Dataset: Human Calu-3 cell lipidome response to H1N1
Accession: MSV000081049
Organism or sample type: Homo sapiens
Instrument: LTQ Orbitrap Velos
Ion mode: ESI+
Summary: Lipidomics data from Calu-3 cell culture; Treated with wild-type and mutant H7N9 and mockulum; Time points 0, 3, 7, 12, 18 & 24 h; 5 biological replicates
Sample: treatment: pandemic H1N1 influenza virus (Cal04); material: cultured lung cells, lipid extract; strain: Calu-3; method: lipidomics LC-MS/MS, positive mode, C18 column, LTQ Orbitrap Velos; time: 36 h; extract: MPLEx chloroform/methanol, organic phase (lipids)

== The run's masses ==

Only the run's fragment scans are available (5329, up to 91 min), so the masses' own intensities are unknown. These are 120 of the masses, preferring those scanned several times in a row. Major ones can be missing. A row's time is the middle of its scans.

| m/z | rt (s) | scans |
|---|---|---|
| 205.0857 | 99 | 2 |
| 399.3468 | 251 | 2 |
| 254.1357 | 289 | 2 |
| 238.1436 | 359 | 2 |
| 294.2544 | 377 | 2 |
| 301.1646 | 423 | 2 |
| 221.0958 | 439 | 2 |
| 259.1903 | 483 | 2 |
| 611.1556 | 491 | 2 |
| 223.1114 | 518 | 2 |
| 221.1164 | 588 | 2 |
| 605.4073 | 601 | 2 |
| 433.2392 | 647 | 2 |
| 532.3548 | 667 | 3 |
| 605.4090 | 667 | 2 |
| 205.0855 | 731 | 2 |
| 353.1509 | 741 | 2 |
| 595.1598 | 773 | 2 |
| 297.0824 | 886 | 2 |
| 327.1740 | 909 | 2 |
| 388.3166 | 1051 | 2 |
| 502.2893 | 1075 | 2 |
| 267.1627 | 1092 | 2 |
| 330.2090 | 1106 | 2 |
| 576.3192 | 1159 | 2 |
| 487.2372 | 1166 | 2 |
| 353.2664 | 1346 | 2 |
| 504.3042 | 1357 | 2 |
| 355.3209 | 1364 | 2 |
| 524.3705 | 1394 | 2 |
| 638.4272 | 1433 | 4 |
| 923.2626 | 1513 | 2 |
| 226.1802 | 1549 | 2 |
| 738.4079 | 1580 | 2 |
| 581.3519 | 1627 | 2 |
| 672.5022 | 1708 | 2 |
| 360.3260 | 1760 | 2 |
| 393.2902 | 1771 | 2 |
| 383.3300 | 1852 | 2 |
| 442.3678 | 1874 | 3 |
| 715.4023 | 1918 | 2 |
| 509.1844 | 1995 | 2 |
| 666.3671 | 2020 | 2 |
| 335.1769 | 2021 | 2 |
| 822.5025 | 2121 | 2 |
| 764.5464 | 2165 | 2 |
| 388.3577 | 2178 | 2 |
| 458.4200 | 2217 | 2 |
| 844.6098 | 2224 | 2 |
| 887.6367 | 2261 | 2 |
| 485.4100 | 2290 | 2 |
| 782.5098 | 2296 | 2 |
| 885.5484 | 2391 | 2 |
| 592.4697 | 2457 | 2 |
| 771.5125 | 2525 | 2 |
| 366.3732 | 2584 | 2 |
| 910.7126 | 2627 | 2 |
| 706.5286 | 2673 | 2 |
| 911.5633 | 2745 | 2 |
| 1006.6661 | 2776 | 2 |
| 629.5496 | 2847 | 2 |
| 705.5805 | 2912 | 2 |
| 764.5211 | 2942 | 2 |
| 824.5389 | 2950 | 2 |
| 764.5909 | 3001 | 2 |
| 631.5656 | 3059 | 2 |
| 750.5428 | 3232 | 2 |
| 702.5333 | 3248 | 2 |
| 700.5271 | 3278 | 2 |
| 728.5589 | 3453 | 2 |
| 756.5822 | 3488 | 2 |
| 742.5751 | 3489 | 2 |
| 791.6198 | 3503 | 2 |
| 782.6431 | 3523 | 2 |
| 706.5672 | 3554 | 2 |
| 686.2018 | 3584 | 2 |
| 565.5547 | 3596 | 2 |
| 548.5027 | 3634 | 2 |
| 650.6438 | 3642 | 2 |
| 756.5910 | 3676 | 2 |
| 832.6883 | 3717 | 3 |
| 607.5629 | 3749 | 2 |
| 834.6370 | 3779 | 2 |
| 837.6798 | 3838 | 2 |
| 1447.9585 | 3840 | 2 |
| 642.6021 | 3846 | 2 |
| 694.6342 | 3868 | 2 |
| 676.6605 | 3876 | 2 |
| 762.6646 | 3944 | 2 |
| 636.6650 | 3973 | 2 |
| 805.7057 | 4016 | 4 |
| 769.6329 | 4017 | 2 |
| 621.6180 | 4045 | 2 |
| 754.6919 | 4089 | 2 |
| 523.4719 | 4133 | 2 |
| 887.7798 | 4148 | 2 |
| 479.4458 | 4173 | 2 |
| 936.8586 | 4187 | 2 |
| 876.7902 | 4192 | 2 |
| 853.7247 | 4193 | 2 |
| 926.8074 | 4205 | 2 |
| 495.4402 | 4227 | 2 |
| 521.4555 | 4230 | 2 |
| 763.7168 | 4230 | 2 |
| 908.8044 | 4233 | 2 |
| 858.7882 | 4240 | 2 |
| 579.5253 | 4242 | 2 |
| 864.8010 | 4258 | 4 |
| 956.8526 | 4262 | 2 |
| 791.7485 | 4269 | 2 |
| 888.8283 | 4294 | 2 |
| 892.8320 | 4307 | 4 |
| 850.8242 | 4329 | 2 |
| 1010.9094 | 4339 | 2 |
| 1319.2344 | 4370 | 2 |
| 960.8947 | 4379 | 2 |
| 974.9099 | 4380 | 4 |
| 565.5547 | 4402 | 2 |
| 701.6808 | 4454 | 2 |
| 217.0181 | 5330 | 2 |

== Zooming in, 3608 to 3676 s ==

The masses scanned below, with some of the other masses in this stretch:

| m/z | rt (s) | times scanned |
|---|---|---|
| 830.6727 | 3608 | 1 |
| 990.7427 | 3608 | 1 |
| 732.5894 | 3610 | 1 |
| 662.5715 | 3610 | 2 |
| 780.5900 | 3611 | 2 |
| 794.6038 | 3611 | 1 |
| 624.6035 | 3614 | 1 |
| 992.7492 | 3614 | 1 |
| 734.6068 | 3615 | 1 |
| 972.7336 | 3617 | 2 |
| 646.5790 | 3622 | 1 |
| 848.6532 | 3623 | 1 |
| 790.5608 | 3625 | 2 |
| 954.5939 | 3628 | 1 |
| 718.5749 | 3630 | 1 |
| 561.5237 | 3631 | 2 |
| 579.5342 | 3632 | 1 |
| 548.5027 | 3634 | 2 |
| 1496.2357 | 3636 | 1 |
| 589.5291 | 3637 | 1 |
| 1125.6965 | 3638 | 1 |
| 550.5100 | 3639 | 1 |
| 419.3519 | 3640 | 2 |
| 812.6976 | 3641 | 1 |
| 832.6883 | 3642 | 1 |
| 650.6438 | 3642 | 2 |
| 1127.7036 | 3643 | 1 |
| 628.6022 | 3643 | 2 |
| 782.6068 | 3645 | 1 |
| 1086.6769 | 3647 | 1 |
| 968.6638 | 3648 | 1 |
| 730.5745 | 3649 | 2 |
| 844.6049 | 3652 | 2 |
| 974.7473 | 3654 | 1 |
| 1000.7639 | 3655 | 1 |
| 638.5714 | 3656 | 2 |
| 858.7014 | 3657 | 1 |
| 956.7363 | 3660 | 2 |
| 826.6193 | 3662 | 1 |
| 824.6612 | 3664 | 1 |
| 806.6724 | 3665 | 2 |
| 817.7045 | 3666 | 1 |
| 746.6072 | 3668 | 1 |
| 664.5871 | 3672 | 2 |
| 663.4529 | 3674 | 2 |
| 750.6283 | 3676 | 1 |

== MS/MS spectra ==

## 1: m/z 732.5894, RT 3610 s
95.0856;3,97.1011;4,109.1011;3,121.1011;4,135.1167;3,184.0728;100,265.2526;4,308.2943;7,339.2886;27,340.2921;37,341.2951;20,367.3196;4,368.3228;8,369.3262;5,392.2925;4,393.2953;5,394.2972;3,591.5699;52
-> Precursor loses C2H8NO4P to 591.5699. Fragments: 591.5699 C39H75O3+, 184.0728 C5H15NO4P+. Ion formula probably C41H83NO7P+. Estimated probability 0.81. Class: Glycerophospholipids.

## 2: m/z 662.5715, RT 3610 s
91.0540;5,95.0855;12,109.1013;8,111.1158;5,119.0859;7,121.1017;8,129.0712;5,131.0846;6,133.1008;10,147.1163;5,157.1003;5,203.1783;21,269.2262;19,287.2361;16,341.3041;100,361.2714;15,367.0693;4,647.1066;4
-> Fragment formulas: 341.3041 C21H41O3+, 269.2262 C20H29+, 203.1783 C15H23+. C41H72O5, [M+NH4]+: DG 18:0_20:4 or an isomer (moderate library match). Class: diacylglycerol.

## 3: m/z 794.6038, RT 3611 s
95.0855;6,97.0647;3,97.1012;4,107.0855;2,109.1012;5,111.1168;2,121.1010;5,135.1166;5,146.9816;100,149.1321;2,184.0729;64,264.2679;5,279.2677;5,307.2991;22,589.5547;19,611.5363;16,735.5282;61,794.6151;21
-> Precursor loses C3H9N to 735.5282. Assigned product ions: 735.5282 C41H77NaO7P+, 307.2991 C21H39O+, 146.9816 C2H5NaO4P+, 95.0855 C7H11+. Tentatively the lipid PC O-36:2 (C44H86NO7P, [M+Na]+). Estimated probability 0.66.

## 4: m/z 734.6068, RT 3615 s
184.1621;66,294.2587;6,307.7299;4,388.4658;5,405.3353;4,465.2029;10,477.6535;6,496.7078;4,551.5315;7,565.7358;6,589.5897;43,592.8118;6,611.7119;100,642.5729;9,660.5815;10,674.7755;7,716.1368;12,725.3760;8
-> Ion formula probably C41H85NO7P+. A better scan would help confirm this.

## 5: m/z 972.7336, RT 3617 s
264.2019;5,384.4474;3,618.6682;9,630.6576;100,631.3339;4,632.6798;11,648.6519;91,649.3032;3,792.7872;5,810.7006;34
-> Likely formula C54H101NO13 ([M+H]+, ion C54H102NO13+). Estimated probability 0.92. Class: Sphingolipids. A better scan would help confirm this.

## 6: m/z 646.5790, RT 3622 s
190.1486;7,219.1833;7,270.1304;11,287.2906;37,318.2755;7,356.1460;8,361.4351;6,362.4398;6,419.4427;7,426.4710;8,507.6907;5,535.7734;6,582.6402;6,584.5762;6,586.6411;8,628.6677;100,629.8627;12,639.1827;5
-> Ion formula probably C41H76NO4+. A better scan would help confirm this.

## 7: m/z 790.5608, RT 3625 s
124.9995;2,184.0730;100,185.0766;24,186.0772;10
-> Likely formula C42H80NO10P ([M+H]+, ion C42H81NO10P+). Estimated probability 0.94. Class: Glycerophospholipids.

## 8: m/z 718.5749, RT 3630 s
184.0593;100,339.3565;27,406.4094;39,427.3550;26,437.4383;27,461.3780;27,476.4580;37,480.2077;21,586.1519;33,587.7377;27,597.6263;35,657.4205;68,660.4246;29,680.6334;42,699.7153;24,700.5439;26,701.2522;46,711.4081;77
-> Ion formula probably C40H81NO7P+.

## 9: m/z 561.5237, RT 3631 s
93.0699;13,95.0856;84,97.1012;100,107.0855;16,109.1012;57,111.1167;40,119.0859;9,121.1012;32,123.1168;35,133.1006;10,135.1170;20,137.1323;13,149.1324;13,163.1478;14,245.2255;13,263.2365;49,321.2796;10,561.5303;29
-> Ion formula probably C37H69O3+. This ion alone may not settle the call. Estimated probability 0.70.

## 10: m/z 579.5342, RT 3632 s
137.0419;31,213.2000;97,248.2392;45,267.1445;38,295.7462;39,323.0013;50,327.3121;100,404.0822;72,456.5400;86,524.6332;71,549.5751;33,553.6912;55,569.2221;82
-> Ion formula probably C37H71O4+. A better scan would help confirm this.

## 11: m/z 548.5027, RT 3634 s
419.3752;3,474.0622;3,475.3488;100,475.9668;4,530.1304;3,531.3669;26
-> Ion formula C35H66NO3+; adduct and structure open. A better scan would help confirm this. Much of the strong signal is not assigned to this ion.

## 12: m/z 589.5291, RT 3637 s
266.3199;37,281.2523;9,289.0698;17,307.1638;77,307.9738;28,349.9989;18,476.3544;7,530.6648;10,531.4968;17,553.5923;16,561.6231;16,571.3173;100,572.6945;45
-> Ion formula C37H69N2O3+; adduct and structure open. This ion alone may not settle the call.

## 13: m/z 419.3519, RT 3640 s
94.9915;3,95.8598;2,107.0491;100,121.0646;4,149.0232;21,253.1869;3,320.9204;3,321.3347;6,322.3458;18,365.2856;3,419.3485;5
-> [M+H]+ of C27H46O3; a weak lead is octadecyl 3-(4-hydroxyphenyl)propanoate, CCCCCCCCCCCCCCCCCCOC(=O)CCc1ccc(O)cc1 or something close to it. Estimated probability 0.56.

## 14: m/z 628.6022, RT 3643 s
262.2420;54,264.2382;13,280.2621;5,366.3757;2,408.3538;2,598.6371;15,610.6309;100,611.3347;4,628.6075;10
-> Ion formula C42H78NO2+; adduct and structure open. A better scan would help confirm this. Much of the strong signal is not assigned to this ion.

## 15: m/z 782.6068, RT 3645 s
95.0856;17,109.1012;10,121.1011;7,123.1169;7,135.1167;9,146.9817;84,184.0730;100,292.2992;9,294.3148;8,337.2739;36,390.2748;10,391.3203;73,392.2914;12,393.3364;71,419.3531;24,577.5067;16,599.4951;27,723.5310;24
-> Precursor loses C3H9N to 723.5310. Fragments: 723.5310 C42H76O7P+, 419.3531 C27H47O3+, 393.3364 C25H45O3+, 391.3203 C25H43O3+, 337.2739 C21H37O3+, 184.0730 C5H15NO4P+. Ion formula probably C45H85NO7P+. Estimated probability 0.90. Class: Glycerophospholipids.

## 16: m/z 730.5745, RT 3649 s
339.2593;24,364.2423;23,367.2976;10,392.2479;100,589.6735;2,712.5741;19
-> Ion formula C41H81NO7P+; adduct and structure open. Estimated probability 0.97. Class: Glycerophospholipids. A better scan would help confirm this.

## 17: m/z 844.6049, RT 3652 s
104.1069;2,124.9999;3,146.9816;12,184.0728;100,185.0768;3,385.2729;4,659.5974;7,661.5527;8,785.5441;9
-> Assigned ions: 659.5974 C43H79O4+, 184.0728 C5H15NO4P+. Ion formula probably C46H87NO10P+. Estimated probability 0.66.

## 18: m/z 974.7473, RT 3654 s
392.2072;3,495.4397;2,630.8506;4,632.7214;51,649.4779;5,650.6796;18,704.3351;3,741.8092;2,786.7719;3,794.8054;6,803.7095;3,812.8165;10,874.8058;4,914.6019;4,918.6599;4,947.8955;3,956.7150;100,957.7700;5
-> Tentatively the lipid Hex2Cer 42:1;O2 (C54H103NO13, [M+H]+). A better scan would help confirm this. Estimated probability 0.66.

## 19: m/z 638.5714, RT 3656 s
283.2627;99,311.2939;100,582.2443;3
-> Fragments: 311.2939 C20H39O2+, 283.2627 C18H35O2+. Ion formula probably C39H76NO5+.

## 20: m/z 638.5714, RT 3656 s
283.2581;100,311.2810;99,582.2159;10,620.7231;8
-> Ion formula probably C39H76NO5+.

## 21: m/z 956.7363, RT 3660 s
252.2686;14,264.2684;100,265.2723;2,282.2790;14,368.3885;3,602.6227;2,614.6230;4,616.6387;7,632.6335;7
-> Peaks explained: 282.2790 C18H36NO+, 264.2684 C18H34N+, 252.2686 C17H34N+. Tentatively the lipid Hex2Cer 42:1;O2 (C54H103NO13, [M+H-H2O]+). Estimated probability 0.67.

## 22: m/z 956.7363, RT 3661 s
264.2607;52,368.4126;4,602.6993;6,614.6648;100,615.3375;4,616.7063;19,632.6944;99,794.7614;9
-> Ion formula C54H102NO12+; adduct and structure open. A better scan would help confirm this.

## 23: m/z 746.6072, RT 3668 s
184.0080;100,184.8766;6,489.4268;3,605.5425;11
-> Ion formula probably C42H85NO7P+. This ion alone may not settle the call.

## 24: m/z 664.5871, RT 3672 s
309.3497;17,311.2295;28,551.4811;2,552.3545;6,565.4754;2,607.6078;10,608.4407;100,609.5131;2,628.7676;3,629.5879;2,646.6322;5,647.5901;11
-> Ion formula probably C41H78NO5+. Much of the strong signal is not assigned to this ion.

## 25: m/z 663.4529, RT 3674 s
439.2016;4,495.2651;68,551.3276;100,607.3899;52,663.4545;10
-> Precursor loses C4H8 to 607.3899. Fragments: 607.3899 C38H56O4P+, 551.3276 C34H48O4P+, 495.2651 C30H40O4P+. [M+H]+ of C42H63O4P, probably Tris(2,4-di-tert-butylphenyl)phosphate, CC(C)(C)c1ccc(OP(=O)(Oc2ccc(C(C)(C)C)cc2C(C)(C)C)Oc2ccc(C(C)(C)C)cc2C(C)(C)C)c(C(C)(C)C)c1. Estimated probability 0.80. Class: Organic phosphoric acids and derivatives.
Possible structures for C42H63O4P [M+H]+ (probability): Tris(2,4-di-tert-butylphenyl)phosphate, CC(C)(C)c1ccc(OP(=O)(Oc2ccc(C(C)(C)C)cc2C(C)(C)C)Oc2ccc(C(C)(C)C)cc2C(C)(C)C)c(C(C)(C)C)c1: 0.80 | tris(3,5-ditert-butylphenyl) phosphate, CC(C)(C)c1cc(OP(=O)(Oc2cc(C(C)(C)C)cc(C(C)(C)C)c2)Oc2cc(C(C)(C)C)cc(C(C)(C)C)c2)cc(C(C)(C)C)c1: 0.04 | something else: 0.16

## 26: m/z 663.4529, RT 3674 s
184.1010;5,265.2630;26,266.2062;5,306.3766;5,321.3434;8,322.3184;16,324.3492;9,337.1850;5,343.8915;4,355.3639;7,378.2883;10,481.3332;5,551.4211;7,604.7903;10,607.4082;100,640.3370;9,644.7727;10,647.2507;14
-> Ion formula C42H64O4P+; adduct and structure open. A better scan would help confirm this.

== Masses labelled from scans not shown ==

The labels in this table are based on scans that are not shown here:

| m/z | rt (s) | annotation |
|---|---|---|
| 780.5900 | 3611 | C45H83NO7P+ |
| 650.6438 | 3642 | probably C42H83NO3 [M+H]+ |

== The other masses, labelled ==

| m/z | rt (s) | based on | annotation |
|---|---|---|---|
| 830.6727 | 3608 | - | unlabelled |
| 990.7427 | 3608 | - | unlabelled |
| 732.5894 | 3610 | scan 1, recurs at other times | tentatively C41H83NO7P+ (perhaps background, or a peak's tail) |
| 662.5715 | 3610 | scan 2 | tentatively DG 18:0_20:4 or an isomer, C41H72O5 [M+NH4]+ |
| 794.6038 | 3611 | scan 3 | tentatively PC O-36:2, C44H86NO7P [M+Na]+ |
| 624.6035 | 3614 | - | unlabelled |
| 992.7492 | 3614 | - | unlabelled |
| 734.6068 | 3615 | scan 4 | tentatively C41H85NO7P+ |
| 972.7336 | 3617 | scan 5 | probably C54H101NO13 [M+H]+ |
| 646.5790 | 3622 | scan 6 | tentatively C41H76NO4+ |
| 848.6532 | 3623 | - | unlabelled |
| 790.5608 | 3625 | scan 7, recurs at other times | probably C42H80NO10P [M+H]+ (perhaps background, or a peak's tail) |
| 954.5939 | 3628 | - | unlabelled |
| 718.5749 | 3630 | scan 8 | tentatively C40H81NO7P+ |
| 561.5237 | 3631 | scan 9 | tentatively C37H69O3+ |
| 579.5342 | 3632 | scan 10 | tentatively C37H71O4+ |
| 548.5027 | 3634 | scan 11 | probably C35H66NO3+ (the spectrum may be mixed) |
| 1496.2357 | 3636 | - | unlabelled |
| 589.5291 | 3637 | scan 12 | probably C37H69N2O3+ |
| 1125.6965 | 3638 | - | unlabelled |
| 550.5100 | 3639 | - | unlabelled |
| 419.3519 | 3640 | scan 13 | tentatively octadecyl 3-(4-hydroxyphenyl)propanoate or an isomer, C27H46O3 [M+H]+, usually a lab contaminant |
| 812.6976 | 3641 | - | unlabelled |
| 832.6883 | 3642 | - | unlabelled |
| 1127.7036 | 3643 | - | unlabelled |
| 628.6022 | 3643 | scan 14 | probably C42H78NO2+ (the spectrum may be mixed) |
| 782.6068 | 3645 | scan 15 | tentatively C45H85NO7P+ |
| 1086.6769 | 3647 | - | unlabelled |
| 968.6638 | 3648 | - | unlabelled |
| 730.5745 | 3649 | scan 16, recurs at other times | probably C41H81NO7P+ (perhaps background, or a peak's tail) |
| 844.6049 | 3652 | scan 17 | tentatively C46H87NO10P+ |
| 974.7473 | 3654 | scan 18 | tentatively Hex2Cer 42:1;O2, C54H103NO13 [M+H]+ |
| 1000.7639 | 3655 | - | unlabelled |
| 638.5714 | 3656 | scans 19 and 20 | tentatively C39H76NO5+ |
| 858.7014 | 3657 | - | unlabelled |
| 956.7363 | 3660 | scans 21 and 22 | tentatively Hex2Cer 42:1;O2, C54H103NO13 [M+H-H2O]+ |
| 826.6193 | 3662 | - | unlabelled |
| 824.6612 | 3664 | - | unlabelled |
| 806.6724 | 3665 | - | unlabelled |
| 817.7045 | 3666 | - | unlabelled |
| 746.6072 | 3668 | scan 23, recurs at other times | tentatively C42H85NO7P+ (perhaps background, or a peak's tail) |
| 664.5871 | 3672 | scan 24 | tentatively C41H78NO5+ (the spectrum may be mixed) |
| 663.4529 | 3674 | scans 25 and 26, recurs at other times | likely Tris(2,4-di-tert-butylphenyl)phosphate, C42H63O4P [M+H]+, usually a lab contaminant (perhaps background, or a peak's tail) |
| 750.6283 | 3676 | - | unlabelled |